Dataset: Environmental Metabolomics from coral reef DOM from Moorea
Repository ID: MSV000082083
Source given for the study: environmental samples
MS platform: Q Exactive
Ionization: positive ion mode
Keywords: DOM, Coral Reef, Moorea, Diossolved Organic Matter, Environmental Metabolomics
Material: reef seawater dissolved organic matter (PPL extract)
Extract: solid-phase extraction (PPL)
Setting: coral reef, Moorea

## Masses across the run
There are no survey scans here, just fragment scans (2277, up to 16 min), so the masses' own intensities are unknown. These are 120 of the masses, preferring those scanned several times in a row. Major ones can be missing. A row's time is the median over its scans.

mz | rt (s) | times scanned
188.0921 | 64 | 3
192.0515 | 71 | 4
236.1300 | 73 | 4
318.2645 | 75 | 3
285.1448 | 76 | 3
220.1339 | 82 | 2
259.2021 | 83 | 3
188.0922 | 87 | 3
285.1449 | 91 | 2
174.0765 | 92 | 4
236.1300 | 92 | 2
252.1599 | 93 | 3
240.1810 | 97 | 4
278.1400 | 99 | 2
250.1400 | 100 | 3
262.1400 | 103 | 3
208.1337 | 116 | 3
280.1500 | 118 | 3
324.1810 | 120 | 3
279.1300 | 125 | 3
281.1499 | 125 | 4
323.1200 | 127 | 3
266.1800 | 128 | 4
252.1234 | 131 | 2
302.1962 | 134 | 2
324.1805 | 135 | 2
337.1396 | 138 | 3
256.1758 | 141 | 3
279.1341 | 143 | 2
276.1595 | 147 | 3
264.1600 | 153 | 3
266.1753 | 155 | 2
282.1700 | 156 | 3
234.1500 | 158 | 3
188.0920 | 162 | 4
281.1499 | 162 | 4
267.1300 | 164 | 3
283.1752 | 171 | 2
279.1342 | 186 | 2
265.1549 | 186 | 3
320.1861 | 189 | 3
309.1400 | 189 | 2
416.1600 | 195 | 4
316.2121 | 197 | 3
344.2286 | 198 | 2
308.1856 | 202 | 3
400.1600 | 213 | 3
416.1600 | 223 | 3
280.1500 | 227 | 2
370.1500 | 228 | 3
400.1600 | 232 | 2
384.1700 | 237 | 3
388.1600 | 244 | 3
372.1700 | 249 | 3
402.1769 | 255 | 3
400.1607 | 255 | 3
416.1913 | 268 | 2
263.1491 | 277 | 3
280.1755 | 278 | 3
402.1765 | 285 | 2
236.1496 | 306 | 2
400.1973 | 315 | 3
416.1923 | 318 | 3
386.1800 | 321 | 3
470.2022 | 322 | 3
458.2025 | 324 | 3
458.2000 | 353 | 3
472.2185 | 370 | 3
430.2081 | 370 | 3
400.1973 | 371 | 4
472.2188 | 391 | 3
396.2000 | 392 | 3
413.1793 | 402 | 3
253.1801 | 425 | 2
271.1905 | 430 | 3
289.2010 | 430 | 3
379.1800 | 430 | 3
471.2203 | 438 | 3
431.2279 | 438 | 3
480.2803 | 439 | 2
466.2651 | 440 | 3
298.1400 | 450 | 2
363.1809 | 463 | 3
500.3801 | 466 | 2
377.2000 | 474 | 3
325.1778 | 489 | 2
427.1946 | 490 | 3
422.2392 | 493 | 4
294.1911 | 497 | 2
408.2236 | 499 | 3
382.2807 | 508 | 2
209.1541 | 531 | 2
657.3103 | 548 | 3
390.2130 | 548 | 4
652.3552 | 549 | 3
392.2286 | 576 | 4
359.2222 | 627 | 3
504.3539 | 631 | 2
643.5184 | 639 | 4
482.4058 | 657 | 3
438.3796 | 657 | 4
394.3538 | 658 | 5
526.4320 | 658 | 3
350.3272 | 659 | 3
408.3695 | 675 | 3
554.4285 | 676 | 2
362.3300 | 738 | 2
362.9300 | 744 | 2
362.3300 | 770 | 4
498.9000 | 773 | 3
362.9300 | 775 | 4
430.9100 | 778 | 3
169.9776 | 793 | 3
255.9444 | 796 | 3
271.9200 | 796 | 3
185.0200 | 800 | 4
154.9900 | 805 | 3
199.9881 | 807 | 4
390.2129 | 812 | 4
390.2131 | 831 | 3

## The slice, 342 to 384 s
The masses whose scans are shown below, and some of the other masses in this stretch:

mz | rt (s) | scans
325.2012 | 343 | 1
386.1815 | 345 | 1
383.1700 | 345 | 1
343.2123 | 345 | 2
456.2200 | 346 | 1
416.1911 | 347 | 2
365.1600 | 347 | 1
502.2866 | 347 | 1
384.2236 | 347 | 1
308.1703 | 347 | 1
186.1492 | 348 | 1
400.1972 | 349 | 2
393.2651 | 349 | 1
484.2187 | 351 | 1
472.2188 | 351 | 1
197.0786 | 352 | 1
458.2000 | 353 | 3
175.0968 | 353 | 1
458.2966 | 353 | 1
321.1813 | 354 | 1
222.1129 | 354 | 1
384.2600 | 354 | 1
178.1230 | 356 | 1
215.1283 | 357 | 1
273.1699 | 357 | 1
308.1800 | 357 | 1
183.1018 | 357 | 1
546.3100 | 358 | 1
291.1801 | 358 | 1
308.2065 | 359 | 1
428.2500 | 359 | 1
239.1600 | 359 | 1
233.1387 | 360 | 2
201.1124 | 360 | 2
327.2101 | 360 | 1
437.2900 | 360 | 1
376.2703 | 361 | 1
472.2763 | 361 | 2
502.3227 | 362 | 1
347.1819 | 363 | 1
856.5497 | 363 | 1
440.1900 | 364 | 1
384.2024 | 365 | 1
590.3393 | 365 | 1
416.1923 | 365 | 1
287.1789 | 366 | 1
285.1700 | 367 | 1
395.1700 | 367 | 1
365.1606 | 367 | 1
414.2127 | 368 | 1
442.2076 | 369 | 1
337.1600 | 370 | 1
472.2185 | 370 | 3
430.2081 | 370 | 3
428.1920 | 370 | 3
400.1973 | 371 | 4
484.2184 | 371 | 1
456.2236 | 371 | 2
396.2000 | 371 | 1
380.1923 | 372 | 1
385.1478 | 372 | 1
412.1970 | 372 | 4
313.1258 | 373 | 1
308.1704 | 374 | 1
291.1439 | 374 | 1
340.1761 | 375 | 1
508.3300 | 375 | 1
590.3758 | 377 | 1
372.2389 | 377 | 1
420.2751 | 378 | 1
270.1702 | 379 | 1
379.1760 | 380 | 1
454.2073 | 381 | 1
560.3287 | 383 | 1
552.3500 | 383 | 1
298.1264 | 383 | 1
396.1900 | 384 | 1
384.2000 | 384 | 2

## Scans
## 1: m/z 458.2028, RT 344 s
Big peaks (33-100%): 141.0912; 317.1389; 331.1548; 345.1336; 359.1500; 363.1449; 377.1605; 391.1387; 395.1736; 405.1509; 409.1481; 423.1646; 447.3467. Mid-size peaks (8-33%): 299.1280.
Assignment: C21H32NO10+; most likely C21H28O10 as [M+NH4]+. No structure assigned.
Peak formulas, by exact mass: 423.1646 C21H27O9+; 391.1387 C20H23O8+; 377.1605 C20H25O7+; 363.1449 C19H23O7+; 359.1500 C20H23O6+; 345.1336 C19H21O6+; 331.1548 C19H23O5+; 317.1389 C18H21O5+; 299.1280 C18H19O4+; 141.0912 C8H13O2+

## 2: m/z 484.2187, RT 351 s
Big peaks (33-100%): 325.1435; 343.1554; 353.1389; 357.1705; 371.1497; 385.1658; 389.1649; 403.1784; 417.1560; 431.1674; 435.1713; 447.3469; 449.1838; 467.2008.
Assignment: C23H34NO10+; most likely C23H30O10 as [M+NH4]+. No structure assigned.

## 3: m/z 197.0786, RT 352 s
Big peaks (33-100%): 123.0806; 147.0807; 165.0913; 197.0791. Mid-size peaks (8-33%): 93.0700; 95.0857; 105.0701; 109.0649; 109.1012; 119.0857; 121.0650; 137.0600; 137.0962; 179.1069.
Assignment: Ion formula probably C8H14NaO4+. This scan alone may not settle the call.
Peak formulas, by exact mass: 197.0791 precursor; 137.0600 C8H9O2+; 123.0806 C8H11O+; 121.0650 C8H9O+; 109.0649 C7H9O+; 105.0701 C8H9+; 95.0857 C7H11+; 93.0700 C7H9+

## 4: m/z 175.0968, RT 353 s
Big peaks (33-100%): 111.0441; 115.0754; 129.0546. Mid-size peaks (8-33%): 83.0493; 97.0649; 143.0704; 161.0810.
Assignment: [M+H]+ of C8H14O4, probably Dimethyl adipate, COC(=O)CCCCC(=O)OC.
Structure candidates for C8H14O4 [M+H]+, most likely first: 0.75 Dimethyl adipate, COC(=O)CCCCC(=O)OC; 0.25 other
Peak formulas, by exact mass: 161.0810 C7H13O4+; 143.0704 C7H11O3+; 129.0546 C6H9O3+; 115.0754 C6H11O2+ (*CCCCC(=O)OC); 111.0441 C6H7O2+; 97.0649 C6H9O+; 83.0493 C5H7O+

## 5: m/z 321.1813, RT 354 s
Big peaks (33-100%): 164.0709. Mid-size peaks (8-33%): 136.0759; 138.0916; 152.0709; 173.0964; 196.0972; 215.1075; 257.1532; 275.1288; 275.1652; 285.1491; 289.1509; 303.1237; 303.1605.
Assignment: Ion formula probably C17H25N2O4+.
Peak formulas, by exact mass: 275.1288 C16H19O4+; 215.1075 C14H15O2+; 196.0972 C10H14NO3+; 173.0964 C12H13O+; 164.0709 C9H10NO2+; 152.0709 C8H10NO2+; 138.0916 C8H12NO+; 136.0759 C8H10NO+

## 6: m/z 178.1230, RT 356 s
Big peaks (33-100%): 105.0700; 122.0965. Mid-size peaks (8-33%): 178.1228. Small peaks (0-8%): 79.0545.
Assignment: C11H16NO+; most likely C11H15NO as [M+H]+. No structure assigned.
Structure candidates for C11H15NO [M+H]+, most likely first: 0.31 N-Phenethylpropionamide, CCC(=O)NCCc1ccccc1; 0.69 other
Peak formulas, by exact mass: 178.1228 precursor; 122.0965 C8H12N+; 105.0700 C8H9+

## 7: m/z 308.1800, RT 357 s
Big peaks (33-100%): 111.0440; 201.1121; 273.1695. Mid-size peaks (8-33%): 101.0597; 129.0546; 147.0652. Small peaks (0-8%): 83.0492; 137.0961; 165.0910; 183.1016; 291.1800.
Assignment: By mass alone: 129.0546 C6H9O3+, 101.0597 C5H9O2+.

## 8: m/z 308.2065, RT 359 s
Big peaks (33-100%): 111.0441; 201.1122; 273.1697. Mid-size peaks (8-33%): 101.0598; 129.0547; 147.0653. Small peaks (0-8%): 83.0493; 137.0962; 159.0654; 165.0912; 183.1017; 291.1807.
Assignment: The ion is C14H30NO6+. Likely class: Fatty Acyls.
Peak formulas, by exact mass: 273.1697 C14H25O5+; 147.0653 C6H11O4+; 129.0547 C6H9O3+; 111.0441 C6H7O2+; 101.0598 C5H9O2+; 83.0493 C5H7O+

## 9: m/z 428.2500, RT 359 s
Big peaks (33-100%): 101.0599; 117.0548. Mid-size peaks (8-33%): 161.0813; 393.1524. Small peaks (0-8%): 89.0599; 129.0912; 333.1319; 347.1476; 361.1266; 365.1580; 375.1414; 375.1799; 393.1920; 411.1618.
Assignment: Ion formula probably C18H38NO10+. This scan alone may not settle the call.
Peak formulas, by exact mass: 161.0813 C7H13O4+; 129.0912 C7H13O2+; 117.0548 C5H9O3+; 101.0599 C5H9O2+; 89.0599 C4H9O2+

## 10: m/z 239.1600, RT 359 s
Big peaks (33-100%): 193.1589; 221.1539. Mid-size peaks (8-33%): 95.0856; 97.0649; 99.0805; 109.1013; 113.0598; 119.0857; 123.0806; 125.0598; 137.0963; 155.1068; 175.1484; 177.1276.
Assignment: By mass alone: 99.0805 C6H11O+.

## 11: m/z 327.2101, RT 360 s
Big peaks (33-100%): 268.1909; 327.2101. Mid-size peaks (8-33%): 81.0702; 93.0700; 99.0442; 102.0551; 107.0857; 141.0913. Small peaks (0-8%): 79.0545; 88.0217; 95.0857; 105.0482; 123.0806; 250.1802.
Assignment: By mass alone: 141.0913 C8H13O2+, 123.0806 C8H11O+, 107.0857 C8H11+, 102.0551 C4H8NO2+, 99.0442 C5H7O2+, 93.0700 C7H9+, 81.0702 C6H9+, 79.0545 C6H7+.

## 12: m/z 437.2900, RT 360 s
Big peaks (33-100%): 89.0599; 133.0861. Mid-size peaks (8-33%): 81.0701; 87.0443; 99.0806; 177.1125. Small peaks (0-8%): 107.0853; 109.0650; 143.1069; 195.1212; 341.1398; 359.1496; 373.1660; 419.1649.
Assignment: Ion formula probably C25H41O6+. This scan alone may not settle the call.
Peak formulas, by exact mass: 143.1069 C8H15O2+; 109.0650 C7H9O+; 107.0853 C8H11+; 99.0806 C6H11O+; 87.0443 C4H7O2+; 81.0701 C6H9+

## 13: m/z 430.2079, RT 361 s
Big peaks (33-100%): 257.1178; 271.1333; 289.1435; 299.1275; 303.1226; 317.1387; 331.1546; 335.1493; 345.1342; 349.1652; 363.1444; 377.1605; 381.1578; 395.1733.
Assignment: The ion is C20H32NO9+.
Peak formulas, by exact mass: 377.1605 C20H25O7+; 363.1444 C19H23O7+; 349.1652 C19H25O6+; 345.1342 C19H21O6+; 335.1493 C18H23O6+; 331.1546 C19H23O5+; 317.1387 C18H21O5+; 303.1226 C17H19O5+; 299.1275 C18H19O4+; 289.1435 C17H21O4+; 271.1333 C17H19O3+

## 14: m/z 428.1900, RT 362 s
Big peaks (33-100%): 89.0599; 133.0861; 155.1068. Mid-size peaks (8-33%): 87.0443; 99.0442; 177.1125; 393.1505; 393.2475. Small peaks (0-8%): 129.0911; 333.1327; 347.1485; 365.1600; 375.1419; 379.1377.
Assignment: C20H30NO9+; most likely C20H26O9 as [M+NH4]+. No structure assigned.
Peak formulas, by exact mass: 365.1600 C19H25O7+; 347.1485 C19H23O6+; 333.1327 C18H21O6+; 177.1125 C8H17O4+; 155.1068 C9H15O2+; 133.0861 C6H13O3+; 129.0911 C7H13O2+; 99.0442 C5H7O2+; 89.0599 C4H9O2+; 87.0443 C4H7O2+

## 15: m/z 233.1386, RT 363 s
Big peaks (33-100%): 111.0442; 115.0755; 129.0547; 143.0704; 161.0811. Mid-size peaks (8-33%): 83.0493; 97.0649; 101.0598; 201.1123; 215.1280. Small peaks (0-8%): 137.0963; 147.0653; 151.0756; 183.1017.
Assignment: C11H21O5+; most likely C11H20O5 as [M+H]+. No structure assigned.
Structure candidates for C11H20O5 [M+H]+, most likely first: 0.24 6-O-(4-hydroxybutyl) 1-O-methyl hexanedioate, COC(=O)CCCCC(=O)OCCCCO; 0.16 7-(4-hydroxybutoxy)-7-oxoheptanoic acid, O=C(O)CCCCCC(=O)OCCCCO; 0.03 neopentyl glycol adipate, CC(C)(CO)COC(=O)CCCCC(=O)O; 0.57 other
Peak formulas, by exact mass: 215.1280 C11H19O4+; 201.1123 C10H17O4+; 161.0811 C7H13O4+; 147.0653 C6H11O4+; 143.0704 C7H11O3+; 129.0547 C6H9O3+; 115.0755 C6H11O2+; 111.0442 C6H7O2+; 101.0598 C5H9O2+; 97.0649 C6H9O+; 83.0493 C5H7O+

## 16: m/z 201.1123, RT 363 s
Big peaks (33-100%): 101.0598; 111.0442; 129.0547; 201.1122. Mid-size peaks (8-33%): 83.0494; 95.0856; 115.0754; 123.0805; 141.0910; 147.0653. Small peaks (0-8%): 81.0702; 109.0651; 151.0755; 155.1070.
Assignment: The ion is C10H17O4+. May be an in-source fragment.
Peak formulas, by exact mass: 201.1122 precursor; 155.1070 C9H15O2+; 151.0755 C9H11O2+; 147.0653 C6H11O4+; 141.0910 C8H13O2+; 129.0547 C6H9O3+; 123.0805 C8H11O+; 115.0754 C6H11O2+; 111.0442 C6H7O2+; 109.0651 C7H9O+; 101.0598 C5H9O2+; 95.0856 C7H11+; 83.0494 C5H7O+; 81.0702 C6H9+

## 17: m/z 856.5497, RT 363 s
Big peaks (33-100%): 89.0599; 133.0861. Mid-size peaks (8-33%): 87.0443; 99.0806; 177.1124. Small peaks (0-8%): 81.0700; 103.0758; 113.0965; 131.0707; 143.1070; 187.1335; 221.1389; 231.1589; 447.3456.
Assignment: Ion formula probably C38H82NO19+.
Structure candidates for C38H78O19 [M+NH4]+, most likely first: 0.08 CCC(CO)(COCCOCCOCCOCCOCCOCCOCCOCCO)COCCOCCOCCOCCOCCOCCOCCOCCO (in silico); 0.04 OCCOCCOCCOCCOCCOCCOCCOCCOCCCCOCCOCCOCCOCCOCCOCCOCCOCCOCCO; 0.88 other
Peak formulas, by exact mass: 177.1124 C8H17O4+; 143.1070 C8H15O2+; 133.0861 C6H13O3+; 131.0707 C6H11O3+; 113.0965 C7H13O+; 99.0806 C6H11O+; 89.0599 C4H9O2+; 87.0443 C4H7O2+; 81.0700 C6H9+

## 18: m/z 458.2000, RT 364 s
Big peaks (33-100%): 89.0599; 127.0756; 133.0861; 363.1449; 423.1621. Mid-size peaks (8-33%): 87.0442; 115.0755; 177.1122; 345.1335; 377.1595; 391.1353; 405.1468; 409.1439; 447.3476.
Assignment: C21H32NO10+; most likely C21H28O10 as [M+NH4]+. No structure assigned.
Peak formulas, by exact mass: 377.1595 C20H25O7+; 363.1449 C19H23O7+; 345.1335 C19H21O6+; 177.1122 C8H17O4+; 133.0861 C6H13O3+; 127.0756 C7H11O2+; 115.0755 C6H11O2+; 89.0599 C4H9O2+; 87.0442 C4H7O2+

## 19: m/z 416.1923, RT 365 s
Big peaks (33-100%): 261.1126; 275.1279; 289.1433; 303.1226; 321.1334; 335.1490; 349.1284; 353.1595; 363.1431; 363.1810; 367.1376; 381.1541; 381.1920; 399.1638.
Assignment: C19H30NO9+; most likely C19H26O9 as [M+NH4]+. No structure assigned.
Peak formulas, by exact mass: 381.1541 C19H25O8+; 363.1431 C19H23O7+; 353.1595 C18H25O7+; 349.1284 C18H21O7+; 335.1490 C18H23O6+; 321.1334 C17H21O6+; 303.1226 C17H19O5+; 289.1433 C17H21O4+; 275.1279 C16H19O4+

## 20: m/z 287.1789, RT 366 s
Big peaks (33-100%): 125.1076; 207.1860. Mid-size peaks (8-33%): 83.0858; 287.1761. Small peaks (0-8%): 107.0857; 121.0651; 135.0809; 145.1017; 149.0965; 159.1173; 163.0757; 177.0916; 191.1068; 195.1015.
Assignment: Ranked ion formulas (unconfirmed): C14H27N2O2S+, score 0.52. If right, neutral C14H26N2O2S, [M+H]+. Assuming C14H27N2O2S+: assigned product ions: 207.1860 C13H23N2+, 125.1076 C7H13N2+, 83.0858 C6H11+.

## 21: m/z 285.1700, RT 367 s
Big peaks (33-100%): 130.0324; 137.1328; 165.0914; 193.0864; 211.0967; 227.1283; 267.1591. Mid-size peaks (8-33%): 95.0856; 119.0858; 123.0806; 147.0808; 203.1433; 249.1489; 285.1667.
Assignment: C15H25O5+; most likely C15H24O5 as [M+H]+. No structure assigned.
Peak formulas, by exact mass: 267.1591 C15H23O4+; 249.1489 C15H21O3+; 227.1283 C12H19O4+; 211.0967 C11H15O4+; 203.1433 C14H19O+; 165.0914 C10H13O2+; 147.0808 C10H11O+; 137.1328 C10H17+; 123.0806 C8H11O+; 119.0858 C9H11+; 95.0856 C7H11+

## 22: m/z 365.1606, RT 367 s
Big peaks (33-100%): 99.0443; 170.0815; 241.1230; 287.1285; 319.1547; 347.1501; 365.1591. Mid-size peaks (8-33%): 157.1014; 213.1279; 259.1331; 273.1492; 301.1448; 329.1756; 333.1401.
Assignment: C19H25O7+; most likely C19H24O7 as [M+H]+. No structure assigned.
Peak formulas, by exact mass: 365.1591 precursor; 347.1501 C19H23O6+; 319.1547 C18H23O5+; 301.1448 C18H21O4+; 287.1285 C17H19O4+; 273.1492 C17H21O3+; 259.1331 C16H19O3+; 241.1230 C16H17O2+; 213.1279 C15H17O+; 157.1014 C12H13+; 99.0443 C5H7O2+

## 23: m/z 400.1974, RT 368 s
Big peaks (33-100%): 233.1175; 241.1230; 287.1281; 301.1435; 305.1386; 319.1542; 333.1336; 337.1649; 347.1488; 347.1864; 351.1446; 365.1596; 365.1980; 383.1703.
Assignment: C19H30NO8+; most likely C19H26O8 as [M+NH4]+. No structure assigned.
Peak formulas, by exact mass: 383.1703 C19H27O8+; 365.1596 C19H25O7+; 351.1446 C18H23O7+; 347.1488 C19H23O6+; 337.1649 C18H25O6+; 333.1336 C18H21O6+; 319.1542 C18H23O5+; 305.1386 C17H21O5+; 301.1435 C18H21O4+; 287.1281 C17H19O4+; 241.1230 C16H17O2+; 233.1175 C14H17O3+

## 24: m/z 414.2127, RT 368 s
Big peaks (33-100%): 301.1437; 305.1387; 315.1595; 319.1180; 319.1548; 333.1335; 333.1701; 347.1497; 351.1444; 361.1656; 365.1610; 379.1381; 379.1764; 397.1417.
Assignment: The ion is C20H32NO8+.
Peak formulas, by exact mass: 379.1764 C20H27O7+; 365.1610 C19H25O7+; 361.1656 C20H25O6+; 351.1444 C18H23O7+; 347.1497 C19H23O6+; 333.1701 C19H25O5+; 333.1335 C18H21O6+; 319.1548 C18H23O5+; 319.1180 C17H19O6+; 315.1595 C19H23O4+; 305.1387 C17H21O5+; 301.1437 C18H21O4+

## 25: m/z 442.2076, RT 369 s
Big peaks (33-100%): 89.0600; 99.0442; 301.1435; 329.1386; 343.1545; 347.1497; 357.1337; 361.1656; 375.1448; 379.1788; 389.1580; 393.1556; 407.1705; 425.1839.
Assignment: C21H32NO9+; most likely C21H28O9 as [M+NH4]+. No structure assigned.
Peak formulas, by exact mass: 407.1705 C21H27O8+; 393.1556 C20H25O8+; 375.1448 C20H23O7+; 361.1656 C20H25O6+; 357.1337 C20H21O6+; 347.1497 C19H23O6+; 343.1545 C20H23O5+; 329.1386 C19H21O5+; 301.1435 C18H21O4+; 99.0442 C5H7O2+; 89.0600 C4H9O2+

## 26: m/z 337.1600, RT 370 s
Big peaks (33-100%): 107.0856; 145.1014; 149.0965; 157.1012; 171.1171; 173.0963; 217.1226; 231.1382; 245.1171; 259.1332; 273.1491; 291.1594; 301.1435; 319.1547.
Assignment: Likely calcium adduct ion: CaC13H31NO4S+.

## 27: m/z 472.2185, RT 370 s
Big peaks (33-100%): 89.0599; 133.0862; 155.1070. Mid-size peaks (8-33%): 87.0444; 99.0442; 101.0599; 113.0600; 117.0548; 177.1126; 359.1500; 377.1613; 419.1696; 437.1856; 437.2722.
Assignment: C22H34NO10+; most likely C22H30O10 as [M+NH4]+. No structure assigned.
Peak formulas, by exact mass: 419.1696 C22H27O8+; 377.1613 C20H25O7+; 359.1500 C20H23O6+; 177.1126 C8H17O4+; 155.1070 C9H15O2+; 133.0862 C6H13O3+; 117.0548 C5H9O3+; 113.0600 C6H9O2+; 101.0599 C5H9O2+; 99.0442 C5H7O2+; 89.0599 C4H9O2+; 87.0444 C4H7O2+

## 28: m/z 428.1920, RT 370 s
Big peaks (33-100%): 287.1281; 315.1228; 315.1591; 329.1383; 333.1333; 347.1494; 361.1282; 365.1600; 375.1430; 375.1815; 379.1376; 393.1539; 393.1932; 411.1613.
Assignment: C20H30NO9+; most likely C20H26O9 as [M+NH4]+. No structure assigned.
Peak formulas, by exact mass: 393.1539 C20H25O8+; 375.1430 C20H23O7+; 365.1600 C19H25O7+; 361.1282 C19H21O7+; 347.1494 C19H23O6+; 333.1333 C18H21O6+; 329.1383 C19H21O5+; 315.1591 C19H23O4+; 315.1228 C18H19O5+; 287.1281 C17H19O4+

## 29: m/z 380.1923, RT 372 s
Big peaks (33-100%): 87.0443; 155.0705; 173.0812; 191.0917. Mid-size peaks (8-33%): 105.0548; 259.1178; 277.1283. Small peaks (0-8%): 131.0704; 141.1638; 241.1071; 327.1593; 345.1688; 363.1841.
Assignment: [M+NH4]+ of C16H26O9, probably CC(O)CC(=O)OC(C)CC(=O)OC(C)CC(=O)OC(C)CC(=O)O.
Structure candidates for C16H26O9 [M+NH4]+, most likely first: 0.71 CC(O)CC(=O)OC(C)CC(=O)OC(C)CC(=O)OC(C)CC(=O)O; 0.29 other
Peak formulas, by exact mass: 277.1283 C12H21O7+; 259.1178 C12H19O6+; 191.0917 C8H15O5+; 173.0812 C8H13O4+; 155.0705 C8H11O3+; 105.0548 C4H9O3+; 87.0443 C4H7O2+

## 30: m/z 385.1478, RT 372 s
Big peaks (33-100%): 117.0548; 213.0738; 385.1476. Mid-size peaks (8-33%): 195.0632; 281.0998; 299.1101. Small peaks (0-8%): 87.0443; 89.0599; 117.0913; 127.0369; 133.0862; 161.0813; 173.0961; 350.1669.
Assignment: Appears at about the same time as scan 29, and the two masses fit one molecule, C16H26O9, as [M+NH4]+ there and [M+Na]+ here. [M+Na]+ of C16H26O9; best candidate, uncertain: CC(O)CC(=O)OC(C)CC(=O)OC(C)CC(=O)OC(C)CC(=O)O.
Structure candidates for C16H26O9 [M+Na]+, most likely first: 0.56 CC(O)CC(=O)OC(C)CC(=O)OC(C)CC(=O)OC(C)CC(=O)O; 0.44 other
Peak formulas, by exact mass: 385.1476 precursor; 299.1101 C12H20NaO7+; 281.0998 C12H18NaO6+; 213.0738 C8H14NaO5+; 195.0632 C8H12NaO4+; 161.0813 C7H13O4+; 133.0862 C6H13O3+; 127.0369 C4H8NaO3+; 117.0913 C6H13O2+; 117.0548 C5H9O3+; 89.0599 C4H9O2+; 87.0443 C4H7O2+

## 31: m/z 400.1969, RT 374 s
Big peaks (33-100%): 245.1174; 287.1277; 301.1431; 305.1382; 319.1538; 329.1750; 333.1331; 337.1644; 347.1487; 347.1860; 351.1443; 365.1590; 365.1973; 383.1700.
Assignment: C19H30NO8+; most likely C19H26O8 as [M+NH4]+. No structure assigned.
Peak formulas, by exact mass: 383.1700 C19H27O8+; 365.1590 C19H25O7+; 351.1443 C18H23O7+; 347.1487 C19H23O6+; 337.1644 C18H25O6+; 333.1331 C18H21O6+; 319.1538 C18H23O5+; 305.1382 C17H21O5+; 301.1431 C18H21O4+; 287.1277 C17H19O4+

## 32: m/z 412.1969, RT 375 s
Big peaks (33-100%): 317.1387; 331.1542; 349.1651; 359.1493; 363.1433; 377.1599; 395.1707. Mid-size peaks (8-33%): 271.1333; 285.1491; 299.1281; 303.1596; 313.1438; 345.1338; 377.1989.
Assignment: C20H30NO8+; most likely C20H26O8 as [M+NH4]+. No structure assigned.
Peak formulas, by exact mass: 395.1707 C20H27O8+; 377.1599 C20H25O7+; 363.1433 C19H23O7+; 359.1493 C20H23O6+; 349.1651 C19H25O6+; 345.1338 C19H21O6+; 331.1542 C19H23O5+; 317.1387 C18H21O5+; 313.1438 C19H21O4+; 303.1596 C18H23O4+; 299.1281 C18H19O4+; 285.1491 C18H21O3+; 271.1333 C17H19O3+

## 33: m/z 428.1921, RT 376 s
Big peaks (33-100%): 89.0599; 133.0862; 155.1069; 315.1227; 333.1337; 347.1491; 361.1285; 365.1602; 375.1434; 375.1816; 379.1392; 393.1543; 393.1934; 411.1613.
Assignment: C20H30NO9+; most likely C20H26O9 as [M+NH4]+. No structure assigned.
Peak formulas, by exact mass: 393.1543 C20H25O8+; 379.1392 C19H23O8+; 375.1434 C20H23O7+; 365.1602 C19H25O7+; 361.1285 C19H21O7+; 347.1491 C19H23O6+; 333.1337 C18H21O6+; 315.1227 C18H19O5+; 155.1069 C9H15O2+; 133.0862 C6H13O3+; 89.0599 C4H9O2+

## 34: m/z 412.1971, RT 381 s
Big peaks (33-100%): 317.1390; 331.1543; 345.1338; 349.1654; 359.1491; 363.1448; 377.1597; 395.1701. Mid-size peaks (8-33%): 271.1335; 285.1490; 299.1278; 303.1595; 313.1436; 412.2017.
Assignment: C20H30NO8+; most likely C20H26O8 as [M+NH4]+. No structure assigned.
Peak formulas, by exact mass: 412.2017 precursor; 395.1701 C20H27O8+; 377.1597 C20H25O7+; 363.1448 C19H23O7+; 359.1491 C20H23O6+; 349.1654 C19H25O6+; 345.1338 C19H21O6+; 331.1543 C19H23O5+; 317.1390 C18H21O5+; 313.1436 C19H21O4+; 303.1595 C18H23O4+; 299.1278 C18H19O4+; 285.1490 C18H21O3+; 271.1335 C17H19O3+

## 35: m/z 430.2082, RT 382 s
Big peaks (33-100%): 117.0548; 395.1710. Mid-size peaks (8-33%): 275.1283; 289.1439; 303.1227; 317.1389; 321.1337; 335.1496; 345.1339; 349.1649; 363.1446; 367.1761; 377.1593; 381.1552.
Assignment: C20H32NO9+; most likely C20H28O9 as [M+NH4]+. No structure assigned.
Peak formulas, by exact mass: 395.1710 C20H27O8+; 381.1552 C19H25O8+; 377.1593 C20H25O7+; 367.1761 C19H27O7+; 363.1446 C19H23O7+; 349.1649 C19H25O6+; 345.1339 C19H21O6+; 335.1496 C18H23O6+; 321.1337 C17H21O6+; 317.1389 C18H21O5+; 303.1227 C17H19O5+; 289.1439 C17H21O4+; 117.0548 C5H9O3+

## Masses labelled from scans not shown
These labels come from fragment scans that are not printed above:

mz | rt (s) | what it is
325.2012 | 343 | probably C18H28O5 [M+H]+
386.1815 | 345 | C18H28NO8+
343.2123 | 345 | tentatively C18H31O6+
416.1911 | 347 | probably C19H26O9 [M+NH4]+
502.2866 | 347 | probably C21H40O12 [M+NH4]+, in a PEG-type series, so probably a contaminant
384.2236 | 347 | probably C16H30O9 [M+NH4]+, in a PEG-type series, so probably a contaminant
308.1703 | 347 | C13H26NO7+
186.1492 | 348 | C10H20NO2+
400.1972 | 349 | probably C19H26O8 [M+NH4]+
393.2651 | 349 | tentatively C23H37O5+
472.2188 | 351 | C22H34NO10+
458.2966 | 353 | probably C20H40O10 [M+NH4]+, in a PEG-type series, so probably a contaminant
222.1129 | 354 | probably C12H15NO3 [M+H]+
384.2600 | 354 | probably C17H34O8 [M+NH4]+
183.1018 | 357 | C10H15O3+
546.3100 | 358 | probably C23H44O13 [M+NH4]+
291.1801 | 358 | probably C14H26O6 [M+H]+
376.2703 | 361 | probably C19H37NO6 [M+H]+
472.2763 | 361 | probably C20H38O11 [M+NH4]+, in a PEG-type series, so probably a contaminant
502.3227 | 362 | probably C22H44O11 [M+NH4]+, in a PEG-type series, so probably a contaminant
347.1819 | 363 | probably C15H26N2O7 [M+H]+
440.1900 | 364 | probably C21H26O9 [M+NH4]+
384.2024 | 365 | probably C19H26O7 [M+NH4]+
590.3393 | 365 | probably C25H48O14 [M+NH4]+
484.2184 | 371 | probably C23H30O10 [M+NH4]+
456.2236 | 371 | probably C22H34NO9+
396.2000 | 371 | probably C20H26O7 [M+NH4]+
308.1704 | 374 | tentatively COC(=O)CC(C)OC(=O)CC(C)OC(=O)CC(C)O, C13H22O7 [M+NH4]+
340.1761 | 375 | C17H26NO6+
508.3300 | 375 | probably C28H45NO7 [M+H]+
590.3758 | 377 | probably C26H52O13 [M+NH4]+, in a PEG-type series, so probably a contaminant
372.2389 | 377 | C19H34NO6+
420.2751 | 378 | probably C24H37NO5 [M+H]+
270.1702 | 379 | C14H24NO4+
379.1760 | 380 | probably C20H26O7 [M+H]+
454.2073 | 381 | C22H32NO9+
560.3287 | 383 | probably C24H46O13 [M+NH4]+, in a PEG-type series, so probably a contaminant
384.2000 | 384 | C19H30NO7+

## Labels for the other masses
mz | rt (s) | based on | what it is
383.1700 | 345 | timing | probably [M+H]+ of the molecule that gives 400.1972 (C19H26O8)
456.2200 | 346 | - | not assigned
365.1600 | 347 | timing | probably [M+H-H2O]+ of the molecule that gives 400.1972 (C19H26O8)
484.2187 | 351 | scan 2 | probably C23H30O10 [M+NH4]+
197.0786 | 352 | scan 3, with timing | probably [M+Na]+ of the molecule that gives 175.0968 (likely Dimethyl adipate), usually a lab contaminant
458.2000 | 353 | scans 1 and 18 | probably C21H28O10 [M+NH4]+
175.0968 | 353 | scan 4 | likely Dimethyl adipate, C8H14O4 [M+H]+, usually a lab contaminant
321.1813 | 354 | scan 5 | tentatively C17H25N2O4+
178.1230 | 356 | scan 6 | probably C11H15NO [M+H]+
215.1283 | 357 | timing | probably [M+H-H2O]+ of the molecule that gives 233.1387 (C11H20O5)
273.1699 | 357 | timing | probably [M+H-H2O]+ of the molecule that gives 291.1801 (C14H26O6)
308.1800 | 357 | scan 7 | not assigned
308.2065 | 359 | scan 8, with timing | probably [M+NH4]+ of the molecule that gives 291.1801 (C14H26O6)
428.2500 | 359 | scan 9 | tentatively C18H38NO10+, in a PEG-type series, so probably a contaminant
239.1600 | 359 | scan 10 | not assigned
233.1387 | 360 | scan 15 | probably C11H20O5 [M+H]+
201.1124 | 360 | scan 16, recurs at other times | C10H17O4+ (perhaps background, or a peak's tail)
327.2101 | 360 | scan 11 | not assigned
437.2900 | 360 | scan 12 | tentatively C25H41O6+
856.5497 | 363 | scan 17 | tentatively C38H82NO19+
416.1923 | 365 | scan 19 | probably C19H26O9 [M+NH4]+
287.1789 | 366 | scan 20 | not assigned
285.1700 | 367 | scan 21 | probably C15H24O5 [M+H]+
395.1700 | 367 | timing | probably [M+H-H2O]+ of the molecule that gives 430.2081 (C20H28O9)
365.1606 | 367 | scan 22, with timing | probably [M+H-H2O]+ of the molecule that gives 400.1973 (C19H26O8)
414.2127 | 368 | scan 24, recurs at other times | C20H32NO8+ (perhaps background, or a peak's tail)
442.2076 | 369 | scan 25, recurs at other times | probably C21H28O9 [M+NH4]+ (perhaps background, or a peak's tail)
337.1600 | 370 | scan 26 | probably a calcium adduct ion
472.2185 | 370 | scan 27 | probably C22H30O10 [M+NH4]+
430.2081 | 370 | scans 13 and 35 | probably C20H28O9 [M+NH4]+
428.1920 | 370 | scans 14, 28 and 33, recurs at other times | probably C20H26O9 [M+NH4]+ (perhaps background, or a peak's tail)
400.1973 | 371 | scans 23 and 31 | probably C19H26O8 [M+NH4]+
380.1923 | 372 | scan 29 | likely CC(O)CC(=O)OC(C)CC(=O)OC(C)CC(=O)OC(C)CC(=O)O, C16H26O9 [M+NH4]+
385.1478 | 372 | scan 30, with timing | probably [M+Na]+ of the molecule that gives 380.1923 (C16H26O9)
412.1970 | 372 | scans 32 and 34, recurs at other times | probably C20H26O8 [M+NH4]+ (perhaps background, or a peak's tail)
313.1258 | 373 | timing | probably [M+Na]+ of the molecule that gives 308.1704 (tentatively COC(=O)CC(C)OC(=O)CC(C)OC(=O)CC(C)O)
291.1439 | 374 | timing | probably [M+H]+ of the molecule that gives 308.1704 (tentatively COC(=O)CC(C)OC(=O)CC(C)OC(=O)CC(C)O)
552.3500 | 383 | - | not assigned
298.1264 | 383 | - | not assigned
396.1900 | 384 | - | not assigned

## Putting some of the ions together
- At 349 s, 3 masses probably come from one molecule, C19H26O8: 400.1972 [M+NH4]+, 383.1700 [M+H]+ and 365.1600 [M+H-H2O]+.
- At 353 s, 2 masses probably come from one molecule, likely Dimethyl adipate (C8H14O4), usually a lab contaminant: 175.0968 [M+H]+ and 197.0786 [M+Na]+.
- At 358 s, 3 masses probably come from one molecule, C14H26O6: 291.1801 [M+H]+, 308.2065 [M+NH4]+ and 273.1699 [M+H-H2O]+.
- At 360 s, 2 masses probably come from one molecule, C11H20O5: 233.1387 [M+H]+ and 215.1283 [M+H-H2O]+.
- At 370 s, 2 masses probably come from one molecule, C20H28O9: 430.2081 [M+NH4]+ and 395.1700 [M+H-H2O]+.
- At 371 s, 2 masses probably come from one molecule, C19H26O8: 400.1973 [M+NH4]+ and 365.1606 [M+H-H2O]+.
- At 372 s, 2 masses probably come from one molecule, likely CC(O)CC(=O)OC(C)CC(=O)OC(C)CC(=O)OC(C)CC(=O)O (C16H26O9): 380.1923 [M+NH4]+ and 385.1478 [M+Na]+.
- At 374 s, 3 masses probably come from one molecule, tentatively COC(=O)CC(C)OC(=O)CC(C)OC(=O)CC(C)O (C13H22O7): 308.1704 [M+NH4]+, 291.1439 [M+H]+ and 313.1258 [M+Na]+.